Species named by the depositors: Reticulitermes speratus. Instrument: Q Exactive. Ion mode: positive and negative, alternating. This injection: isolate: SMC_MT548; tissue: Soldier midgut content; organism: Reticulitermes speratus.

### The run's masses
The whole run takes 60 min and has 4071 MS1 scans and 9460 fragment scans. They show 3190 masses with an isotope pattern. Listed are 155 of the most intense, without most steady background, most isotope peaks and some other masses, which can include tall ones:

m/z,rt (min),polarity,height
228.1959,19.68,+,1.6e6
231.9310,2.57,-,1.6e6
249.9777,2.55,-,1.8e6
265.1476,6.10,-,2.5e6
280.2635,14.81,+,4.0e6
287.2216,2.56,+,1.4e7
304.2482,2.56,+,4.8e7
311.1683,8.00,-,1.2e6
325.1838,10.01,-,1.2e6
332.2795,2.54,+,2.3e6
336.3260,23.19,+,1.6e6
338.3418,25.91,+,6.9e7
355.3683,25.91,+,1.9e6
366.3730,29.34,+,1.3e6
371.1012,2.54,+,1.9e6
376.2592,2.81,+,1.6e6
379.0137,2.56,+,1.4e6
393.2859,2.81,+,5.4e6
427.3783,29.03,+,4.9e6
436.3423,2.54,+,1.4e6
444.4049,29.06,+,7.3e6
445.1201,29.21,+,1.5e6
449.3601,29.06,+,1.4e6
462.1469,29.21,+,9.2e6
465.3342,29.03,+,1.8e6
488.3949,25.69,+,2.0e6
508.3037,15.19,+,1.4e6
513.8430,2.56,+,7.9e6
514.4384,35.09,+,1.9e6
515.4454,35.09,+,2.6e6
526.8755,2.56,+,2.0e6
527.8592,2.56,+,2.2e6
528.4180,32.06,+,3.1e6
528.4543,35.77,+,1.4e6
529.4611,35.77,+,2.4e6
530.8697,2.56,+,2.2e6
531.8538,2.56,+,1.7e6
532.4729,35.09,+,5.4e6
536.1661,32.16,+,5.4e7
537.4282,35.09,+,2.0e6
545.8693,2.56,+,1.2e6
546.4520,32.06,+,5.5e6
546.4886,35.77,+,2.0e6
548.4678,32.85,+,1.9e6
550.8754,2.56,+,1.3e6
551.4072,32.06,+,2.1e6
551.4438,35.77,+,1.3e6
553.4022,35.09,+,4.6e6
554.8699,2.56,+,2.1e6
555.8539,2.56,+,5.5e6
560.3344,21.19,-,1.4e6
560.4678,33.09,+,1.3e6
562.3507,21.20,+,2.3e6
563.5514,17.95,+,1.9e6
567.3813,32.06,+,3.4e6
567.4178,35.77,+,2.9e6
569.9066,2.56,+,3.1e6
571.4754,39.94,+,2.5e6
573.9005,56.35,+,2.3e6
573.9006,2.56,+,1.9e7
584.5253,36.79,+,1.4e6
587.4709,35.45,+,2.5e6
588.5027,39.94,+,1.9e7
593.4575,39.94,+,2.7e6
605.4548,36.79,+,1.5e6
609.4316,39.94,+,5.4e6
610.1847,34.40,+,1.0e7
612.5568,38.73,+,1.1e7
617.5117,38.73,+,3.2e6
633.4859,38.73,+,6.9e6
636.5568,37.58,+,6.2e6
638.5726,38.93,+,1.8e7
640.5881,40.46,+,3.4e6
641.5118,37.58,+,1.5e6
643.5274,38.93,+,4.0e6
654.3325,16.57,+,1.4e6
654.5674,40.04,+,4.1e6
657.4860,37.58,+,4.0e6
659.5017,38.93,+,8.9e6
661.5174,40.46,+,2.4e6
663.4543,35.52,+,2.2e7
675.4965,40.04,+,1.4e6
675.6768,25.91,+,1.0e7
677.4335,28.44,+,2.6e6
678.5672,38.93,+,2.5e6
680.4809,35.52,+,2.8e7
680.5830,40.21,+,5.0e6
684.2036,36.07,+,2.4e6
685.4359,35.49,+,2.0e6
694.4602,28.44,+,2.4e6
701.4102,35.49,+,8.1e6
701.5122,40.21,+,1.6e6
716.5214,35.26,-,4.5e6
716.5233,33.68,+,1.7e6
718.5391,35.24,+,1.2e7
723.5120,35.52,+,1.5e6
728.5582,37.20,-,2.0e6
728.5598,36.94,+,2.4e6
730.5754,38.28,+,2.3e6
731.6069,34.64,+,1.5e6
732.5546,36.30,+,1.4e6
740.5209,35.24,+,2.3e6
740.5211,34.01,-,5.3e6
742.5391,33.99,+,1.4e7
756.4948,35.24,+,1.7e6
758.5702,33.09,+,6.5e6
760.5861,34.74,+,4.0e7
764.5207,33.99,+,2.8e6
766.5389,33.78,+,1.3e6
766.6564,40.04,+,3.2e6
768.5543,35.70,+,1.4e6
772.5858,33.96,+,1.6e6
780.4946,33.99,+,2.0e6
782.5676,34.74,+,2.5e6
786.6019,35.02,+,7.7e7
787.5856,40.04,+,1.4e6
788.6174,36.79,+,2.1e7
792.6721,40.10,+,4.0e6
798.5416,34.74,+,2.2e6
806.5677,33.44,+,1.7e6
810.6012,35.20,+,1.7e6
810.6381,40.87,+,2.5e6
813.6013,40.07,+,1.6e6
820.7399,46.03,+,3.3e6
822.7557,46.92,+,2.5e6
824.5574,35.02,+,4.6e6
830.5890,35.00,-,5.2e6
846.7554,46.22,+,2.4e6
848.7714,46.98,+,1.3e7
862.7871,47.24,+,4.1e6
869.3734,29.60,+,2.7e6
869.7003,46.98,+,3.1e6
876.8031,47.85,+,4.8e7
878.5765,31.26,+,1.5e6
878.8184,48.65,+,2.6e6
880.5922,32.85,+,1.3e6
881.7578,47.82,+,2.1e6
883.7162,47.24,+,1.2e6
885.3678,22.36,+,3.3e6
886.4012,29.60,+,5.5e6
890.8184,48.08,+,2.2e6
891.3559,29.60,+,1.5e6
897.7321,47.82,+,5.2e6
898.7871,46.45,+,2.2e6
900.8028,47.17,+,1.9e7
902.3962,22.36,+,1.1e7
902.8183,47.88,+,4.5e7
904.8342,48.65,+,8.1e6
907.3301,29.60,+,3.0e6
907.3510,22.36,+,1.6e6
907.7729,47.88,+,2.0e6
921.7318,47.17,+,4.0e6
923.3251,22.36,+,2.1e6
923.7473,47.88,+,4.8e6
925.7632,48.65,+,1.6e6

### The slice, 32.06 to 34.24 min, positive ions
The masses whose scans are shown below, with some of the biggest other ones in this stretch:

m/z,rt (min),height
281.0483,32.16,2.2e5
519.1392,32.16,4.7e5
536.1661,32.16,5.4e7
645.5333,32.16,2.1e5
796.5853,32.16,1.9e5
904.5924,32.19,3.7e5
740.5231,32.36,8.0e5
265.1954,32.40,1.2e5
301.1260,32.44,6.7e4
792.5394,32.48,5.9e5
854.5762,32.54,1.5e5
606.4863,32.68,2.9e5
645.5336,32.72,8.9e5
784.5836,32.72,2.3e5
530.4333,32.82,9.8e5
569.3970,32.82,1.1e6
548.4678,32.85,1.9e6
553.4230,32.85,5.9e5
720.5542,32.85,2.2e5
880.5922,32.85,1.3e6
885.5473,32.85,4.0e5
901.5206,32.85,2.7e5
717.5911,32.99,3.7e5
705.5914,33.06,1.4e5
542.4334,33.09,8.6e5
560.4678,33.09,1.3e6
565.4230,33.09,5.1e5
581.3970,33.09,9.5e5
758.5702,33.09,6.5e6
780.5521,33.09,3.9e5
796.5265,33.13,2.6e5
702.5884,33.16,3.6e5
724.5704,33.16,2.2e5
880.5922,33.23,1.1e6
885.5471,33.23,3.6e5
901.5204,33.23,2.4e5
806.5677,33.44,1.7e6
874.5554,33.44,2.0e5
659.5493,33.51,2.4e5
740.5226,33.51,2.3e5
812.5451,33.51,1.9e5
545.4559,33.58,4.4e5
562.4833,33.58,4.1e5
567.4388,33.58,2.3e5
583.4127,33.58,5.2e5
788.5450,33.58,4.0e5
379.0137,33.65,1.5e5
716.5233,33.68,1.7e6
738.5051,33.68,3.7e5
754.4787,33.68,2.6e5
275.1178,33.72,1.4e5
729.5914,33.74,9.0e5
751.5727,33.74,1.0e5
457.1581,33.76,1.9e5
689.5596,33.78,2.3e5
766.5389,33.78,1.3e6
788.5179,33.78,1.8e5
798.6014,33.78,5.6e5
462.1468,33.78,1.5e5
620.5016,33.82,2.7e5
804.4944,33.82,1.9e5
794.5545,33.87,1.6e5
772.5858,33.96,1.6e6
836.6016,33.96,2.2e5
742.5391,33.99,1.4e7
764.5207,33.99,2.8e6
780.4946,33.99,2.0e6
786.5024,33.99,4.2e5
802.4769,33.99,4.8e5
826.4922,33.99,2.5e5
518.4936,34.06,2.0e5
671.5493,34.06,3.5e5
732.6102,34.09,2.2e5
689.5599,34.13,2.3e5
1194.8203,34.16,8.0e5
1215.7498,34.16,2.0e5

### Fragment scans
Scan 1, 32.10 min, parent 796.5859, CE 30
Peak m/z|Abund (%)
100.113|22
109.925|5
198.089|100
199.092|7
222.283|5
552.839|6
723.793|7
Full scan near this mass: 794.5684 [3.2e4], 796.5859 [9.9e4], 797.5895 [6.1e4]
Best ion formula, uncertain: C45H83NO8P+. Confidence 0.72. Likely class: Glycerophospholipids.
Peaks: m/z 100.113 C6H14N+ | m/z 198.089 C6H17NO4P+

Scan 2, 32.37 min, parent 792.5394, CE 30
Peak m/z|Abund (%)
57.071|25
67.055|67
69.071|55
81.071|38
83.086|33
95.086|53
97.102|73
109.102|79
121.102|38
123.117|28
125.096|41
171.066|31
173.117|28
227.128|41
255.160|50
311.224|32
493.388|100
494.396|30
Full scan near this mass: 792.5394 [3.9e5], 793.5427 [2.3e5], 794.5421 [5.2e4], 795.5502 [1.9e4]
Unknown.

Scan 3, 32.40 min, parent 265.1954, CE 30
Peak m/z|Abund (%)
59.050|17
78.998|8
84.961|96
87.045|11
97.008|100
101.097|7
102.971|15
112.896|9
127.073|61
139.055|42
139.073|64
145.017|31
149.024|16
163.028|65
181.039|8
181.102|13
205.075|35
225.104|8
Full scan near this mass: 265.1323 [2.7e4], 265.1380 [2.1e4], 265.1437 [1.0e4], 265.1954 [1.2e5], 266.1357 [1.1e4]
No annotation.

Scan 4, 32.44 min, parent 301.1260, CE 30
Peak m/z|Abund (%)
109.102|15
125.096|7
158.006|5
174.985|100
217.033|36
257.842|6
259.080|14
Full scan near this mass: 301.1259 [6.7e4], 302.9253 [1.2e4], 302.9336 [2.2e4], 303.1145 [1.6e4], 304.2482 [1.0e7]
Formula candidates: C12H22NaO7+ 0.32; C18H21O2S+ 0.26. Mass differences fit C3H6 to 259.080.

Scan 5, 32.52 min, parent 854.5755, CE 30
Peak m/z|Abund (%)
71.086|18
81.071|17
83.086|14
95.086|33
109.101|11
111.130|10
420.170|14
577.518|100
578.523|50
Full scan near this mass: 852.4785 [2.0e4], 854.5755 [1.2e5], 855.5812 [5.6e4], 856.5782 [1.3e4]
phosphatidylinositol; PI 34:1; C43H81O13P; [M+NH4]+. Only the total of carbons and double bonds is known.
Peaks: m/z 71.086 C5H11+ | m/z 81.071 C6H9+ | m/z 83.086 C6H11+ | m/z 95.086 C7H11+ | m/z 109.101 C8H13+ | m/z 420.170 C22H29O6P+•

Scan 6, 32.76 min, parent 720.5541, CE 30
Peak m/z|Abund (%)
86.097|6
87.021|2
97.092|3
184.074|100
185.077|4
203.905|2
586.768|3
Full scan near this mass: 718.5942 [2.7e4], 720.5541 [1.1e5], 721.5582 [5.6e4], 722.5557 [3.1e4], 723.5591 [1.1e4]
Lipid: PC 31:0 (C39H78NO8P, [M+H]+).
Peaks: m/z 86.097 C5H12N+ | m/z 184.074 C5H15NO4P+

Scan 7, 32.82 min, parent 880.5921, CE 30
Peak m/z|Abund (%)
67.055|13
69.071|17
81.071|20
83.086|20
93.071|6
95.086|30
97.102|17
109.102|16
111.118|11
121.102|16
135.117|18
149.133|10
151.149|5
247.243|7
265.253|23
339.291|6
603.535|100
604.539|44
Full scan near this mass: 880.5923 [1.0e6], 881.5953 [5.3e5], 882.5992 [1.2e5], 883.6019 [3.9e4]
Fragments are those of a phosphatidylinositol. Mass fits PI 36:2, C45H83O13P, as [M+NH4]+.
Peaks: m/z 67.055 C5H7+ | m/z 69.071 C5H9+ | m/z 81.071 C6H9+ | m/z 83.086 C6H11+ | m/z 93.071 C7H9+ | m/z 95.086 C7H11+ | m/z 97.102 C7H13+ | m/z 109.102 C8H13+ | m/z 111.118 C8H15+ | m/z 121.102 C9H13+ | m/z 135.117 C10H15+ | m/z 149.133 C11H17+ | m/z 151.149 C11H19+ | m/z 247.243 C18H31+ | m/z 265.253 C18H33O+ | m/z 339.291 C21H39O3+ | m/z 603.535 C39H71O4+

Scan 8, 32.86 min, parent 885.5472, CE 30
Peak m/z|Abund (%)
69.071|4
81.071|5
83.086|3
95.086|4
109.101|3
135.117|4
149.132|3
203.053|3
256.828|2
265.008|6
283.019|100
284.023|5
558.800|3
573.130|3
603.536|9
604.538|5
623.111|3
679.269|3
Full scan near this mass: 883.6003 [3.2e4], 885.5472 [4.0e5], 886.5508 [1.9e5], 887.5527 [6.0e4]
Comes out with scan 7, and together they fit one molecule, C45H83O13P, as [M+NH4]+ there and [M+Na]+ here. The ion is then C45H83NaO13P+.
Peaks: m/z 81.071 C6H9+ | m/z 95.086 C7H11+ | m/z 283.019 C6H13NaO9P+

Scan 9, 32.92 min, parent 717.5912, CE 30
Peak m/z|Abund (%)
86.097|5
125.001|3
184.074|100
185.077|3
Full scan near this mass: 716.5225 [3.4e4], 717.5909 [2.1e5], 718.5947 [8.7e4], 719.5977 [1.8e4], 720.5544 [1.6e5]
[M+H]+ of SM 35:1;O2, C40H81N2O6P (rule-based lipid annotation). Only the total of carbons and double bonds is known.
Peaks: m/z 86.097 C5H12N+ | m/z 184.074 C5H15NO4P+

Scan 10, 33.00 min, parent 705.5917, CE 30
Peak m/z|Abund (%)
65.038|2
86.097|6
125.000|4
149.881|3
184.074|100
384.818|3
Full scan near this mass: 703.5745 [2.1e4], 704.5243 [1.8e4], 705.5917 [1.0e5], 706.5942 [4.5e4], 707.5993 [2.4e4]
SM 34:0;O2, C39H81N2O6P, [M+H]+; sphingomyelin by its class-specific fragments.
Peaks: m/z 86.097 C5H12N+ | m/z 184.074 C5H15NO4P+

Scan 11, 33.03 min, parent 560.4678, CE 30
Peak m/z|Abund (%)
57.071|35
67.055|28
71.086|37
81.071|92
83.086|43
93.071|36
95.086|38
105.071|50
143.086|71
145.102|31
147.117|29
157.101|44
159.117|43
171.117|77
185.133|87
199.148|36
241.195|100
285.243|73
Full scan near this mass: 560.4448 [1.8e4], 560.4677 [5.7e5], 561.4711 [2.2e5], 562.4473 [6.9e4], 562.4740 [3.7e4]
Best ion formula, uncertain: C35H62NO4+. Confidence 0.58.
Peaks: m/z 57.071 C4H9+ | m/z 67.055 C5H7+ | m/z 71.086 C5H11+ | m/z 81.071 C6H9+ | m/z 83.086 C6H11+ | m/z 93.071 C7H9+ | m/z 95.086 C7H11+ | m/z 105.071 C8H9+ | m/z 143.086 C11H11+ | m/z 145.102 C11H13+ | m/z 147.117 C11H15+ | m/z 157.101 C12H13+ | m/z 159.117 C12H15+ | m/z 171.117 C13H15+ | m/z 185.133 C14H17+ | m/z 199.148 C15H19+ | m/z 241.195 C18H25+ | m/z 285.243 C17H33O3+

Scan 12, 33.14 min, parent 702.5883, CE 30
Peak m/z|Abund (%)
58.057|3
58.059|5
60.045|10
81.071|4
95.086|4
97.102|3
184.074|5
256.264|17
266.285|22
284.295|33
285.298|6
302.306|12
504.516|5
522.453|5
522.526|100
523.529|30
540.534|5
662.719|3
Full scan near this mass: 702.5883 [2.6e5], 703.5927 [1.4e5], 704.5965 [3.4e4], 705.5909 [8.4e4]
C40H79NO8, [M+H]+: HexCer 34:0;O2 or an isomer (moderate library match). Only the total of carbons and double bonds is known.
Peaks: m/z 95.086 C7H11+ | m/z 256.264 C16H34NO+ | m/z 266.285 C18H36N+ | m/z 284.295 C18H38NO+ | m/z 302.306 C18H40NO2+ | m/z 504.516 C34H66NO+ | m/z 522.526 C34H68NO2+

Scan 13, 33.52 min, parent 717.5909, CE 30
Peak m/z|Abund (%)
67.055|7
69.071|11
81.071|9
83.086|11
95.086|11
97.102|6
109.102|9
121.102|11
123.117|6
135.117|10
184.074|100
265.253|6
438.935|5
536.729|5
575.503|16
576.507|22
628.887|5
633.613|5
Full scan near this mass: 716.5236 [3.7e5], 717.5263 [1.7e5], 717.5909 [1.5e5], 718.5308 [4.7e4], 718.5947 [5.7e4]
Likely formula C40H81N2O6P ([M+H]+, ion C40H82N2O6P+). Confidence 0.90.
Peaks: m/z 67.055 C5H7+ | m/z 69.071 C5H9+ | m/z 81.071 C6H9+ | m/z 83.086 C6H11+ | m/z 95.086 C7H11+ | m/z 97.102 C7H13+ | m/z 109.102 C8H13+ | m/z 121.102 C9H13+ | m/z 123.117 C9H15+ | m/z 135.117 C10H15+ | m/z 184.074 C5H15NO4P+ | m/z 265.253 C18H33O+

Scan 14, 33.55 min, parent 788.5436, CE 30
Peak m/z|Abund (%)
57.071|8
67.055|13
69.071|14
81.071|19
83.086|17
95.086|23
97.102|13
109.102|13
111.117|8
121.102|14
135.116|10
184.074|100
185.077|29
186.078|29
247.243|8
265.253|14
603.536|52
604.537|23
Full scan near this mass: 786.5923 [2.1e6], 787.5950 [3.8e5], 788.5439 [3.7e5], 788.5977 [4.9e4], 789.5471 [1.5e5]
[M+H]+ of PS 36:2, C42H78NO10P (rule-based lipid annotation).
Peaks: m/z 57.071 C4H9+ | m/z 67.055 C5H7+ | m/z 69.071 C5H9+ | m/z 81.071 C6H9+ | m/z 83.086 C6H11+ | m/z 95.086 C7H11+ | m/z 97.102 C7H13+ | m/z 109.102 C8H13+ | m/z 111.117 C8H15+ | m/z 121.102 C9H13+ | m/z 135.116 C10H15+ | m/z 247.243 C18H31+ | m/z 265.253 C18H33O+ | m/z 603.536 C39H71O4+

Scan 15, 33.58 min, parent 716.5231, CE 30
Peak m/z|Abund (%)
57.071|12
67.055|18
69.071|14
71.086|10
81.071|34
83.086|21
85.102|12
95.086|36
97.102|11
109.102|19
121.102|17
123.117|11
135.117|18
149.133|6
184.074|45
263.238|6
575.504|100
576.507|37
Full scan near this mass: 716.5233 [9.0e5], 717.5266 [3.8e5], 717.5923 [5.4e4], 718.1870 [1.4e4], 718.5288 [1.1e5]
The ion is C39H75NO8P+. Confidence 0.99. Likely class: Glycerophospholipids.
Peaks: m/z 57.071 C4H9+ | m/z 67.055 C5H7+ | m/z 69.071 C5H9+ | m/z 71.086 C5H11+ | m/z 81.071 C6H9+ | m/z 83.086 C6H11+ | m/z 85.102 C6H13+ | m/z 95.086 C7H11+ | m/z 97.102 C7H13+ | m/z 109.102 C8H13+ | m/z 121.102 C9H13+ | m/z 123.117 C9H15+ | m/z 135.117 C10H15+ | m/z 149.133 C11H17+ | m/z 184.074 C5H15NO4P+ | m/z 263.238 C18H31O+ | m/z 575.504 C37H67O4+

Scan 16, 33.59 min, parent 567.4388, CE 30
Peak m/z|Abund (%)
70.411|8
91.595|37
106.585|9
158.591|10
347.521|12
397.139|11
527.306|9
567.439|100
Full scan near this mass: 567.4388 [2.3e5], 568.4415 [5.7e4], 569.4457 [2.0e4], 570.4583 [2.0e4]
The ion is C35H60NaO4+. Another ion of the same compound would help confirm this.

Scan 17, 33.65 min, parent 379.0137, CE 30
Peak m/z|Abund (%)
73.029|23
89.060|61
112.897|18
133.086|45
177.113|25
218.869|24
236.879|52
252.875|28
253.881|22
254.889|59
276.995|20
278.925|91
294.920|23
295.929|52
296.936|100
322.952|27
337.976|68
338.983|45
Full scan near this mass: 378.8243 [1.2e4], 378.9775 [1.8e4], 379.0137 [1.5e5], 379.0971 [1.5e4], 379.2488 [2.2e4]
Reads as inorganic or metal-containing ion. Confidence 0.80.

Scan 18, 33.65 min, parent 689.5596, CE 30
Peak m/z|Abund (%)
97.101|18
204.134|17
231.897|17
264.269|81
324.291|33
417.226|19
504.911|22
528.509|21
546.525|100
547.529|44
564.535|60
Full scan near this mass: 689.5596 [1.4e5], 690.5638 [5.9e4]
A weak lead: PE-Cer 36:1;O2, C38H77N2O6P, [M+H]+. Confidence 0.62.
Peaks: m/z 97.101 C7H13+ | m/z 264.269 C18H34N+ | m/z 324.291 C20H38NO2+ | m/z 546.525 C36H68NO2+ | m/z 564.535 C36H70NO3+

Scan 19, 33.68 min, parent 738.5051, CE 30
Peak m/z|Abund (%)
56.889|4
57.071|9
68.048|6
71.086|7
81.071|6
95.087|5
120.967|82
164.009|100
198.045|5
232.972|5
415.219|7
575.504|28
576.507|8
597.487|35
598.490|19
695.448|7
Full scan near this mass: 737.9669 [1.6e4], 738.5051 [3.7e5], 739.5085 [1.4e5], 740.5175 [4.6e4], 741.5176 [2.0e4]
Elutes with scan 15, and the two masses fit one molecule, C39H74NO8P, as [M+H]+ there and [M+Na]+ here. The ion is then C39H74NNaO8P+.
Peaks: m/z 57.071 C4H9+ | m/z 68.048 C2H7NNa+ | m/z 71.086 C5H11+ | m/z 81.071 C6H9+ | m/z 95.087 C7H11+ | m/z 164.009 C2H8NNaO4P+ | m/z 575.504 C37H67O4+ | m/z 597.487 C37H66NaO4+

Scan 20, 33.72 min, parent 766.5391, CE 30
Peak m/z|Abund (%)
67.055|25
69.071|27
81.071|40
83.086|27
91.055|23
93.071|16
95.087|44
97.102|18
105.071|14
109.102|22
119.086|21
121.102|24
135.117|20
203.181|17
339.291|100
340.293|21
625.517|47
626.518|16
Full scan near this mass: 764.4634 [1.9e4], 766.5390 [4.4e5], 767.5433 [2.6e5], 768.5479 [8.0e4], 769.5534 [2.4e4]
Likely formula C43H76NO8P ([M+H]+, ion C43H77NO8P+). Confidence 0.93. Likely class: Glycerophospholipids.
Peaks: m/z 67.055 C5H7+ | m/z 69.071 C5H9+ | m/z 81.071 C6H9+ | m/z 83.086 C6H11+ | m/z 91.055 C7H7+ | m/z 93.071 C7H9+ | m/z 95.087 C7H11+ | m/z 97.102 C7H13+ | m/z 105.071 C8H9+ | m/z 109.102 C8H13+ | m/z 119.086 C9H11+ | m/z 121.102 C9H13+ | m/z 135.117 C10H15+ | m/z 203.181 C15H23+ | m/z 339.291 C21H39O3+

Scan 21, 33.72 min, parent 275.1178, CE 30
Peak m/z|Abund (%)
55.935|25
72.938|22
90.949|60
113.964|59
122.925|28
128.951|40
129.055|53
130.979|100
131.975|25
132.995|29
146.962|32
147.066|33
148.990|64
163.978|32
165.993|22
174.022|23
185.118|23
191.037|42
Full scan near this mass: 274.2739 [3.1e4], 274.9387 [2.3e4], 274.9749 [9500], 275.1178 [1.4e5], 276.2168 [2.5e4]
Probably not a sample metabolite as such: iron adduct ion, FeC11H25NO3+. Confidence 0.91.

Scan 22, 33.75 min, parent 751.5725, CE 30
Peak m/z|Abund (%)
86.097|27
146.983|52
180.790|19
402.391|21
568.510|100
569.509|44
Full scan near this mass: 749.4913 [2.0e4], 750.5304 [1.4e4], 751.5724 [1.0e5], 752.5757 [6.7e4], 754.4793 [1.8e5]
Likely formula C41H81N2O6P ([M+Na]+, ion C41H81N2NaO6P+). Confidence 0.93. Likely class: Sphingolipids.
Peaks: m/z 86.097 C5H12N+ | m/z 146.983 C2H5NaO4P+ | m/z 568.510 C38H66NO2+

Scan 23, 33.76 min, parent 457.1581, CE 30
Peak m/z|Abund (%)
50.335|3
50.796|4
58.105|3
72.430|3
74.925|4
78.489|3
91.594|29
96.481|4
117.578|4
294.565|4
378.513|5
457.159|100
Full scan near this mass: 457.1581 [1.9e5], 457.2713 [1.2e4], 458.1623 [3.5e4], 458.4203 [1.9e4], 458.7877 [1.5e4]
The ion is C21H26N2NaO8+. Another ion of the same compound would help confirm this.

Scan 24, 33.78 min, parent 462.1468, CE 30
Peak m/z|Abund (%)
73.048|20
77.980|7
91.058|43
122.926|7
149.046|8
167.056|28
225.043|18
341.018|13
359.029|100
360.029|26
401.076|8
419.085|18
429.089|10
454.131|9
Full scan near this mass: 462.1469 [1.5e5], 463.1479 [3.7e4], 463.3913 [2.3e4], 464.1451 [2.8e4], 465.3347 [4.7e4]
Reads as siloxane background ion. Confidence 0.95.

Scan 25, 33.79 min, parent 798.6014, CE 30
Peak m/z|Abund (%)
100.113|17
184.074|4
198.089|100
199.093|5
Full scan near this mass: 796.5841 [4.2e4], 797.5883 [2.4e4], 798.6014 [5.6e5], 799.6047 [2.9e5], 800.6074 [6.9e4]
Best ion formula, uncertain: C45H85NO8P+.
Peaks: m/z 100.113 C6H14N+ | m/z 184.074 C5H15NO4P+ | m/z 198.089 C6H17NO4P+

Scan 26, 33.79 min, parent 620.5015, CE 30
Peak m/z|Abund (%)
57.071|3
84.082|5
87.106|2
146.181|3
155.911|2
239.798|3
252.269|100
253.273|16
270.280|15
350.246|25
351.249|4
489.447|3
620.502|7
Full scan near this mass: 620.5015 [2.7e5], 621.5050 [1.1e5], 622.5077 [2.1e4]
Probably CerP 34:0;O2, C34H70NO6P, as [M+H]+. Confidence 0.82.
Peaks: m/z 84.082 C5H10N+ | m/z 252.269 C17H34N+ | m/z 270.280 C17H36NO+ | m/z 350.246 C17H37NO4P+ | m/z 620.502 precursor

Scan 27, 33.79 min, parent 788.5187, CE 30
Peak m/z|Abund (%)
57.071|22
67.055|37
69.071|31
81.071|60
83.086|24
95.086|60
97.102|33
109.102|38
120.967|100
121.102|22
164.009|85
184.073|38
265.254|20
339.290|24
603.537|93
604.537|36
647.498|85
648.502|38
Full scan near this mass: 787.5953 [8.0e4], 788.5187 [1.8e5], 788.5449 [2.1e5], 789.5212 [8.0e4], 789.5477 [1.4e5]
Elutes with scan 20, and together they fit one molecule, C43H76NO8P, as [M+H]+ there and [M+Na]+ here. So this ion is probably C43H76NNaO8P+.
Peaks: m/z 57.071 C4H9+ | m/z 67.055 C5H7+ | m/z 69.071 C5H9+ | m/z 81.071 C6H9+ | m/z 83.086 C6H11+ | m/z 95.086 C7H11+ | m/z 97.102 C7H13+ | m/z 109.102 C8H13+ | m/z 121.102 C9H13+ | m/z 164.009 C2H8NNaO4P+ | m/z 265.254 C18H33O+ | m/z 339.290 C21H39O3+ | m/z 603.537 C39H71O4+

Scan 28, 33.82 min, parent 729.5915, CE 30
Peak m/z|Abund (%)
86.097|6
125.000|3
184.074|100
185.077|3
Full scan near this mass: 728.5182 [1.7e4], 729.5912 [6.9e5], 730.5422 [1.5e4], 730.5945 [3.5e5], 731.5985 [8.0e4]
Comes out with scan 22, and the two masses fit one molecule, C41H81N2O6P, as [M+Na]+ there and [M+H]+ here. sphingomyelin; SM 36:2;O2; C41H81N2O6P; [M+H]+. Only the total of carbons and double bonds is known.
Peaks: m/z 86.097 C5H12N+ | m/z 184.074 C5H15NO4P+

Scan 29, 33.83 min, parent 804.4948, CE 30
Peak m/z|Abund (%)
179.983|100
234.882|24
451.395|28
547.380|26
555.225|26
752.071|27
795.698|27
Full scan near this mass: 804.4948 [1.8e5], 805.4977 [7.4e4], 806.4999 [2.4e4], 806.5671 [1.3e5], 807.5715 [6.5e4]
Elutes with scan 20, and the two masses fit one molecule, C43H76NO8P, as [M+H]+ there and [M+K]+ here. Probably PE 38:5, C43H76NO8P, as [M+K]+. Another ion of the same compound would help confirm this. Confidence 0.87.
Peaks: m/z 179.983 C2H8KNO4P+ | m/z 451.395 C32H51O+

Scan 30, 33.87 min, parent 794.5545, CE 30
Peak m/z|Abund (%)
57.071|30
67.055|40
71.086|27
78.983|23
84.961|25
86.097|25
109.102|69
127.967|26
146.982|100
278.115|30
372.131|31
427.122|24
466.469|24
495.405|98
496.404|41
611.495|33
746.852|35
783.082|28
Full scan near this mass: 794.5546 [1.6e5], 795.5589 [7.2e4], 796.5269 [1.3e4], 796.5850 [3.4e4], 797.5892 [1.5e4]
Not annotated.

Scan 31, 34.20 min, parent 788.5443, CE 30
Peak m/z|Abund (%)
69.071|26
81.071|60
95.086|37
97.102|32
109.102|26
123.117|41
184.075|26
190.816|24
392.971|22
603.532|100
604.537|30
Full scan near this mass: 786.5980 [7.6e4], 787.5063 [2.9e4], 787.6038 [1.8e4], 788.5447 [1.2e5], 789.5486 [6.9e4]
The ion is C42H79NO10P+. Confidence 1.00.
Peaks: m/z 69.071 C5H9+ | m/z 81.071 C6H9+ | m/z 95.086 C7H11+ | m/z 97.102 C7H13+ | m/z 109.102 C8H13+ | m/z 123.117 C9H15+ | m/z 184.075 C12H10NO+

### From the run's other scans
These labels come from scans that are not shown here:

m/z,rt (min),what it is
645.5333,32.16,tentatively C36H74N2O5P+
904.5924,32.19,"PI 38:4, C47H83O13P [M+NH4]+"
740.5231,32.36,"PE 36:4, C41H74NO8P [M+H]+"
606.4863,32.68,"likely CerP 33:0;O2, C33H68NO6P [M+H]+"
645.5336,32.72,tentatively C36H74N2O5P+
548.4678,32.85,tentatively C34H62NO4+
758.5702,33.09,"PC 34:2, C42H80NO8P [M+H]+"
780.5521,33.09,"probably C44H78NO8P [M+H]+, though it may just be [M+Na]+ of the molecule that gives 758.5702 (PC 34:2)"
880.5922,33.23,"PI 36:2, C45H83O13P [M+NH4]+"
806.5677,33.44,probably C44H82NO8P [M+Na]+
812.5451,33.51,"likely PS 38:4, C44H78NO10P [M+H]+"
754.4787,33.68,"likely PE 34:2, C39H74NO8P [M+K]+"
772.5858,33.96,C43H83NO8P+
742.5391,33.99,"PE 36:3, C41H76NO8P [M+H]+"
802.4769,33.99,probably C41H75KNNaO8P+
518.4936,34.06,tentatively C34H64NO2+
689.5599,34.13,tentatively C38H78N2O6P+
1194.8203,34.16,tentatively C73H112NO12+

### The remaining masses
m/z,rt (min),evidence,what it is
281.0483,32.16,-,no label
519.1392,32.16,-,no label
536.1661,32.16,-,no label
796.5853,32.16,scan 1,tentatively C45H83NO8P+
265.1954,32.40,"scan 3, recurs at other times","no label (perhaps background, or a peak's tail)"
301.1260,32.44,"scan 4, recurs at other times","no label (perhaps background, or a peak's tail)"
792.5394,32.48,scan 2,no label
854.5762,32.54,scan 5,"PI 34:1, C43H81O13P [M+NH4]+"
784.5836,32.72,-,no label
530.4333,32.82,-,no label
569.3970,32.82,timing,probably [M+K]+ of the molecule that gives 548.4678 (tentatively C34H58O4)
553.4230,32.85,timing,probably [M+Na]+ of the molecule that gives 548.4678 (tentatively C34H58O4)
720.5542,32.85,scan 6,"PC 31:0, C39H78NO8P [M+H]+"
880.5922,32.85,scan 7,"PI 36:2, C45H83O13P [M+NH4]+"
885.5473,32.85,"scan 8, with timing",probably [M+Na]+ of the molecule that gives 880.5922 (PI 36:2)
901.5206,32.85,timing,probably [M+K]+ of the molecule that gives 880.5922 (PI 36:2)
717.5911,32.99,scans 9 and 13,"SM 35:1;O2, C40H81N2O6P [M+H]+"
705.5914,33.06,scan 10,"SM 34:0;O2, C39H81N2O6P [M+H]+"
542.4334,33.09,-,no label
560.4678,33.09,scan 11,"tentatively C35H62NO4+, which with 565.4230 and 581.3970 fits [M+NH4]+ of C35H58O4"
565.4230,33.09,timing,probably [M+Na]+ of the molecule that gives 560.4678 (tentatively C35H58O4)
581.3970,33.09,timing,probably [M+K]+ of the molecule that gives 560.4678 (tentatively C35H58O4)
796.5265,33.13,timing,probably [M+K]+ of the molecule that gives 758.5702 (PC 34:2)
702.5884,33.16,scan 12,"tentatively HexCer 34:0;O2 or an isomer, C40H79NO8 [M+H]+"
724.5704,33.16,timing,probably [M+Na]+ of the molecule that gives 702.5884 (tentatively HexCer 34:0;O2 or an isomer)
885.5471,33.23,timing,probably [M+Na]+ of the molecule that gives 880.5922 (PI 36:2)
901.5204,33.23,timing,probably [M+K]+ of the molecule that gives 880.5922 (PI 36:2)
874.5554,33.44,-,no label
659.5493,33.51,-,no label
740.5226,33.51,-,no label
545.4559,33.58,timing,probably [M+H]+ of the molecule that gives 567.4388 (C35H60O4)
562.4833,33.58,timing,probably [M+NH4]+ of the molecule that gives 567.4388 (C35H60O4)
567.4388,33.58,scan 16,"probably C35H60NaO4+, which with 545.4559, 562.4833 and 583.4127 fits [M+Na]+ of C35H60O4"
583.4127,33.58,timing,probably [M+K]+ of the molecule that gives 567.4388 (C35H60O4)
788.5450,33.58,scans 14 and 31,"PS 36:2, C42H78NO10P [M+H]+"
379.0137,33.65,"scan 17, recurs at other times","probably an inorganic or metal-containing ion (perhaps background, or a peak's tail)"
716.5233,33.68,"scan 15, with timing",probably [M+H]+ of the molecule that gives 754.4787 (likely PE 34:2)
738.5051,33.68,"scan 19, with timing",probably [M+Na]+ of the molecule that gives 754.4787 (likely PE 34:2)
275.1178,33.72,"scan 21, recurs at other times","probably an iron adduct ion (perhaps background, or a peak's tail)"
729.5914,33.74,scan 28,"SM 36:2;O2, C41H81N2O6P [M+H]+"
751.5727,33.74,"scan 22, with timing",probably [M+Na]+ of the molecule that gives 729.5914 (SM 36:2;O2)
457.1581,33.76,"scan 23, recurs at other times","probably C21H26N2NaO8+ (perhaps background, or a peak's tail)"
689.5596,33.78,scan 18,"tentatively PE-Cer 36:1;O2, C38H77N2O6P [M+H]+"
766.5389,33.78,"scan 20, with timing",probably [M+H]+ of the molecule that gives 804.4944 (likely PE 38:5)
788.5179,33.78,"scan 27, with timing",probably [M+Na]+ of the molecule that gives 804.4944 (likely PE 38:5)
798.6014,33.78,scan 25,tentatively C45H85NO8P+
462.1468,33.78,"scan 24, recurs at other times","probably a siloxane background ion (perhaps background, or a peak's tail)"
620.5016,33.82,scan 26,"likely CerP 34:0;O2, C34H70NO6P [M+H]+"
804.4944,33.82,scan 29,"likely PE 38:5, C43H76NO8P [M+K]+"
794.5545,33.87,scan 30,no label
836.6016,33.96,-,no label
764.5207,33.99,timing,probably [M+Na]+ of the molecule that gives 742.5391 (PE 36:3)
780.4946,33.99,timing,probably [M+K]+ of the molecule that gives 742.5391 (PE 36:3)
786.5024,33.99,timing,probably [M+2Na-H]+ of the molecule that gives 742.5391 (PE 36:3)
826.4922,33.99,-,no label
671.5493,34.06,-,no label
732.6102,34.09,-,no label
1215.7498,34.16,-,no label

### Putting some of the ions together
- At 32.85 min, 3 masses probably come from one molecule, PI 36:2 (C45H83O13P): 880.5922 [M+NH4]+, 885.5473 [M+Na]+ and 901.5206 [M+K]+.
- At 32.85 min, 3 masses probably come from one molecule, C34H58O4: 548.4678 [M+NH4]+, 553.4230 [M+Na]+ and 569.3970 [M+K]+.
- At 33.09 min, 2 masses probably come from one molecule, PC 34:2 (C42H80NO8P): 758.5702 [M+H]+ and 796.5265 [M+K]+.
- At 33.09 min, 3 masses probably come from one molecule, C35H58O4: 560.4678 [M+NH4]+, 565.4230 [M+Na]+ and 581.3970 [M+K]+.
- At 33.16 min, 2 masses probably come from one molecule, tentatively HexCer 34:0;O2 or an isomer (C40H79NO8): 702.5884 [M+H]+ and 724.5704 [M+Na]+.
- At 33.23 min, 3 masses probably come from one molecule, PI 36:2 (C45H83O13P): 880.5922 [M+NH4]+, 885.5471 [M+Na]+ and 901.5204 [M+K]+.
- At 33.58 min, 4 masses probably come from one molecule, C35H60O4: 567.4388 [M+Na]+, 545.4559 [M+H]+, 562.4833 [M+NH4]+ and 583.4127 [M+K]+.
- At 33.68 min, 3 masses probably come from one molecule, likely PE 34:2 (C39H74NO8P): 754.4787 [M+K]+, 716.5233 [M+H]+ and 738.5051 [M+Na]+.
- At 33.74 min, 2 masses probably come from one molecule, SM 36:2;O2 (C41H81N2O6P): 729.5914 [M+H]+ and 751.5727 [M+Na]+.
- At 33.82 min, 3 masses probably come from one molecule, likely PE 38:5 (C43H76NO8P): 804.4944 [M+K]+, 766.5389 [M+H]+ and 788.5179 [M+Na]+.
- At 33.99 min, 4 masses probably come from one molecule, PE 36:3 (C41H76NO8P): 742.5391 [M+H]+, 764.5207 [M+Na]+, 780.4946 [M+K]+ and 786.5024 [M+2Na-H]+.